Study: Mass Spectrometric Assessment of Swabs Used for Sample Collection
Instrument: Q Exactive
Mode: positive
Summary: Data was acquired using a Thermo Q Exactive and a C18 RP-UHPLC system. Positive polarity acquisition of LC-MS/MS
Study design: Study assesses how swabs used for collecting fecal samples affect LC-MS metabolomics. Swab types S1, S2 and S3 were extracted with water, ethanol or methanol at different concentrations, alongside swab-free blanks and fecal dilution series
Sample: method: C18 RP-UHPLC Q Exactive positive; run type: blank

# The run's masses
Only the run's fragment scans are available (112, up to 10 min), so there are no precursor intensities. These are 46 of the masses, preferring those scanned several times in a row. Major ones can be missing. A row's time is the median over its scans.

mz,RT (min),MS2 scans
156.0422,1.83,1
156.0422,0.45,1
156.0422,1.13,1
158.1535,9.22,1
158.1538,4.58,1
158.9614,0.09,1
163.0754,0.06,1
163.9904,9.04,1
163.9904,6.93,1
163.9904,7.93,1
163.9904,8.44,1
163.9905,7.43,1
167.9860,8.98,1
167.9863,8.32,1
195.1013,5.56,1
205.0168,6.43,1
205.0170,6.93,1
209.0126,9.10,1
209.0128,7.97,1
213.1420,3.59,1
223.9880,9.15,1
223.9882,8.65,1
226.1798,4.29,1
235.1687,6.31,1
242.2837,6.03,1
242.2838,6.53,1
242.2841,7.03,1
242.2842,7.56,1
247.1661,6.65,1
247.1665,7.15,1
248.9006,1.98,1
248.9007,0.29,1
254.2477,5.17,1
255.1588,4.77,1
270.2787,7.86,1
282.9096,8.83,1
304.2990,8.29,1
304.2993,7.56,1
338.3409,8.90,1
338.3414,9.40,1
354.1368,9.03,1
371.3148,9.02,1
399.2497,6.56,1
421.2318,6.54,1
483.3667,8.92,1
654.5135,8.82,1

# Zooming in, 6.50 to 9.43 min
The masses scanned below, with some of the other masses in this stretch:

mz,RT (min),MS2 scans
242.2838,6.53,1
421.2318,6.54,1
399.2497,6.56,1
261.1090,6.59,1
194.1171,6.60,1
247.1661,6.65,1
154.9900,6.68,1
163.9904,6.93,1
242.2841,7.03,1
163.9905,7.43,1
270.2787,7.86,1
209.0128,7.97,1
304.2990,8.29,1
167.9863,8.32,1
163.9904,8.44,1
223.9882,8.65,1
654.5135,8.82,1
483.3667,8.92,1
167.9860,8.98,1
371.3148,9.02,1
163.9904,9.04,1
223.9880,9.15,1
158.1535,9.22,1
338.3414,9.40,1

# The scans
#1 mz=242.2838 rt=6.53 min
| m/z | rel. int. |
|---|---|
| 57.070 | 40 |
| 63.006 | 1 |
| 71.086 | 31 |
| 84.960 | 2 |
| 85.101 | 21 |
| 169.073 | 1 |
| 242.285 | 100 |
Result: Ion formula C16H36N+; adduct and structure open. (p = 1.00). Class: Organonitrogen compounds.
Peak formulas, by exact mass: 57.070 = C4H9+ | 71.086 = C5H11+ | 85.101 = C6H13+ | 242.285 = C16H36N+ precursor

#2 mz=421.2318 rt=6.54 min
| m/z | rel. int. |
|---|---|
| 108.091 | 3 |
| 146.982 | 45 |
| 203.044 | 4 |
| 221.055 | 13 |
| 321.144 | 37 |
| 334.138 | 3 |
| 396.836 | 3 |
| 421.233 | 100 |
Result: Ion C18H39NaO7P+, likely [M+Na]+ of C18H39O7P; structure open. (p = 1.00). Class: Organic phosphoric acids and derivatives.
Peak formulas, by exact mass: 146.982 = C2H5NaO4P+ | 203.044 = C6H13NaO4P+ | 221.055 = C6H15NaO5P+ | 321.144 = C12H27NaO6P+ | 421.233 = C18H39NaO7P+ precursor
Chance of each structure for C18H39O7P [M+Na]+: Tri(butoxyethyl)phosphate, CCCCOCCOP(=O)(OCCOCCCC)OCCOCCCC: 0.15 | none of these: 0.85

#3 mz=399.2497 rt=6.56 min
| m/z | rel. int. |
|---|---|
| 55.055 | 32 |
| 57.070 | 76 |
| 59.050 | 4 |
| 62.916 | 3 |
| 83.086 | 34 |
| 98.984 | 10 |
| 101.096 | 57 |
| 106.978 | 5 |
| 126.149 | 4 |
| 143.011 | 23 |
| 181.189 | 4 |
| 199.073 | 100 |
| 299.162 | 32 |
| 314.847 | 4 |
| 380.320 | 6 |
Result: Appears at about the same time as scan 2, and together they fit one molecule, C18H39O7P, as [M+Na]+ there and [M+H]+ here. [M+H]+ of C18H39O7P, probably Tri(butoxyethyl)phosphate, CCCCOCCOP(=O)(OCCOCCCC)OCCOCCCC. (p = 0.84). Class: Organic phosphoric acids and derivatives.
Peak formulas, by exact mass: 55.055 = C4H7+ | 57.070 = C4H9+ from *CCCC | 59.050 = C3H7O+ | 83.086 = C6H11+ | 98.984 = H4O4P+ | 101.096 = C6H13O+ from *CCOCCCC | 143.011 = C2H8O5P+ | 199.073 = C6H16O5P+ | 299.162 = C12H28O6P+ from *OP(=O)(OCCOCCCC)OCCOCCCC
Chance of each structure for C18H39O7P [M+H]+: Tri(butoxyethyl)phosphate, CCCCOCCOP(=O)(OCCOCCCC)OCCOCCCC: 0.84 | none of these: 0.16

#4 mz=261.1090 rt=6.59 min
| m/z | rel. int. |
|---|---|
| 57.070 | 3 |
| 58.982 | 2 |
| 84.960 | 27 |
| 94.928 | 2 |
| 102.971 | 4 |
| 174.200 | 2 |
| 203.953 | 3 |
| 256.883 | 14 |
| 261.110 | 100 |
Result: Likely inorganic or metal-containing ion. A better scan would help confirm this. (p = 0.71)

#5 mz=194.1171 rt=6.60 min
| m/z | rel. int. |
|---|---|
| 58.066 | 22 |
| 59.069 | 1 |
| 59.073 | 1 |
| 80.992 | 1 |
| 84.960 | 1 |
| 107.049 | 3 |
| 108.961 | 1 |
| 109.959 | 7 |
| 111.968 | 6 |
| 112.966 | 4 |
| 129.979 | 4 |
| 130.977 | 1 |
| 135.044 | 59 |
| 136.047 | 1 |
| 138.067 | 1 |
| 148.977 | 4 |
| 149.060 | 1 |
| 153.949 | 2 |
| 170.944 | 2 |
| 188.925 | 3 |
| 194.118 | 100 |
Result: Ion formula C11H16NO2+; adduct and structure open. A better scan would help confirm this. (p = 0.97).
Peak formulas, by exact mass: 58.066 = C3H8N+ | 107.049 = C7H7O+ | 135.044 = C8H7O2+ | 194.118 = C11H16NO2+ precursor
Chance of each structure for C11H16NO2 [M]+: (4-carboxyphenyl)methyl-trimethylazanium, C[N+](C)(C)Cc1ccc(C(=O)O)cc1: 0.47 | none of these: 0.53

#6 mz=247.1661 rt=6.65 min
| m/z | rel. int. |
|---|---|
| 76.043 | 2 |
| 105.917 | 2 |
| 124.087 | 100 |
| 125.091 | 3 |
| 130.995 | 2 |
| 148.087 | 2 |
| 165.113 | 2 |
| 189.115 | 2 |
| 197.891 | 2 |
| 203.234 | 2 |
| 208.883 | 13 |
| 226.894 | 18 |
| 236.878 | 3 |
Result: Best ion formula, uncertain: C12H19N6+. This ion alone may not settle the call. (p = 0.67).
Peak formulas, by exact mass: 124.087 = C6H10N3+

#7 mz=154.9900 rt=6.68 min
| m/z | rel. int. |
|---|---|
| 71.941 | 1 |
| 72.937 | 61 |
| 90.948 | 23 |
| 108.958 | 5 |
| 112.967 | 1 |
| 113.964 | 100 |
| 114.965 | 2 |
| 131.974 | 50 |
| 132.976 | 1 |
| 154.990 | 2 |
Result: Likely inorganic or metal-containing ion. (p = 0.80)

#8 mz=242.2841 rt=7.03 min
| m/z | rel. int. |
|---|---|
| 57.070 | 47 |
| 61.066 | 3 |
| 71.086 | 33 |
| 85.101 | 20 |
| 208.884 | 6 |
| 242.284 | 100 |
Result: Ion formula C16H36N+; adduct and structure open. (p = 1.00). Class: Organonitrogen compounds.
Peak formulas, by exact mass: 57.070 = C4H9+ | 71.086 = C5H11+ | 85.101 = C6H13+ | 242.284 = C16H36N+ precursor

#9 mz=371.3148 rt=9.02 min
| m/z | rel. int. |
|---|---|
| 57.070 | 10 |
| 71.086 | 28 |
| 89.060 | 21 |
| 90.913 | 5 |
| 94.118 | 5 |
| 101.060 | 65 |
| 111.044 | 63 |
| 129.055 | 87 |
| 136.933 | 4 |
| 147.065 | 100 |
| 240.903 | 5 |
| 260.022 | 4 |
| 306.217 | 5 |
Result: Level 3: C22H42O4 | [M+H]+ | Di(2-ethylhexyl) adipate or isomer | CCCCC(CC)COC(=O)CCCCC(=O)OCC(CC)CCCC. Class: Lipids and lipid-like molecules > Fatty Acyls.
Peak formulas, by exact mass: 57.070 = C4H9+ | 71.086 = C5H11+ | 101.060 = C5H9O2+ | 111.044 = C6H7O2+ | 129.055 = C6H9O3+ | 147.065 = C6H11O4+

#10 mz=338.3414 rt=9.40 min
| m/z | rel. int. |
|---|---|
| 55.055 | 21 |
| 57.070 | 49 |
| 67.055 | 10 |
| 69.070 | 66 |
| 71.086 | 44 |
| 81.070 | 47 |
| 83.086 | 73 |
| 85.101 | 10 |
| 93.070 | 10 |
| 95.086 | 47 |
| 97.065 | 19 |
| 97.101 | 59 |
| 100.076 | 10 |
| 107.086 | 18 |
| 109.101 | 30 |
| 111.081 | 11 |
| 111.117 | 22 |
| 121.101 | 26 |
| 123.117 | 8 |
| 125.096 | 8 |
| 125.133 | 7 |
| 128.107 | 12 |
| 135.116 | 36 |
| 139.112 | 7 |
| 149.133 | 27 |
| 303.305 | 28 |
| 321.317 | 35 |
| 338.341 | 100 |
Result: C22H43NO, seen as [M+H]+: FA 22:1 amide. Belongs to fatty acid amide.
Peak formulas, by exact mass: 55.055 = C4H7+ | 57.070 = C4H9+ | 67.055 = C5H7+ | 69.070 = C5H9+ | 71.086 = C5H11+ | 81.070 = C6H9+ | 83.086 = C6H11+ | 85.101 = C6H13+ | 93.070 = C7H9+ | 95.086 = C7H11+ | 97.065 = C6H9O+ | 97.101 = C7H13+ | 100.076 = C5H10NO+ | 107.086 = C8H11+ | 109.101 = C8H13+ | 111.081 = C7H11O+ | 111.117 = C8H15+ | 121.101 = C9H13+ | 123.117 = C9H15+ | 125.096 = C8H13O+ | 125.133 = C9H17+ | 128.107 = C7H14NO+ | 135.116 = C10H15+ | 139.112 = C9H15O+ | 149.133 = C11H17+ | 303.305 = C22H39+ | 321.317 = C22H41O+ | 338.341 = C22H44NO+ precursor

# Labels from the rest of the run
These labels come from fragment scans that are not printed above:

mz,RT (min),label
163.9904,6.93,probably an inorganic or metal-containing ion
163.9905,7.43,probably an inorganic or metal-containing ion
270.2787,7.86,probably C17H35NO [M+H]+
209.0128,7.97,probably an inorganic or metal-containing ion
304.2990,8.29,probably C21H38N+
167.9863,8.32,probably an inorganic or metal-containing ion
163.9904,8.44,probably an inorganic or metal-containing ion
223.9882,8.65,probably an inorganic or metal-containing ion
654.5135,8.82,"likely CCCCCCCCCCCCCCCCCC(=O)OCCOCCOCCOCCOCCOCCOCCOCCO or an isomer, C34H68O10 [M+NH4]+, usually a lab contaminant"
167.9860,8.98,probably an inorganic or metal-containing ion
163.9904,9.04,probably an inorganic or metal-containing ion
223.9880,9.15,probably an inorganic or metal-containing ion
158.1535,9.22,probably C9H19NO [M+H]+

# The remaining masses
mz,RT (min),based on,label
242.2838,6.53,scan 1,C16H36N+
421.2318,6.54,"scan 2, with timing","probably [M+Na]+ of the molecule that gives 399.2497 (likely Tri(butoxyethyl)phosphate), usually a lab contaminant"
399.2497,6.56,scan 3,"likely Tri(butoxyethyl)phosphate, C18H39O7P [M+H]+, usually a lab contaminant"
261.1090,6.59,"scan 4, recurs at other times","probably an inorganic or metal-containing ion (perhaps background, or a peak's tail)"
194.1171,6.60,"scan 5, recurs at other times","probably C11H16NO2+ (perhaps background, or a peak's tail)"
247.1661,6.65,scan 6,tentatively C12H19N6+
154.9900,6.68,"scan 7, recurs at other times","probably an inorganic or metal-containing ion (perhaps background, or a peak's tail)"
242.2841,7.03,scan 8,C16H36N+
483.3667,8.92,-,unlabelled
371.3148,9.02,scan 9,"tentatively Di(2-ethylhexyl) adipate or an isomer, C22H42O4 [M+H]+, usually a lab contaminant"
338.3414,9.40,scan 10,"putatively FA 22:1 amide, C22H43NO [M+H]+, usually a lab contaminant"

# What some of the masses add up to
- At 6.56 min, 2 masses probably come from one molecule, likely Tri(butoxyethyl)phosphate (C18H39O7P), usually a lab contaminant: 399.2497 [M+H]+ and 421.2318 [M+Na]+.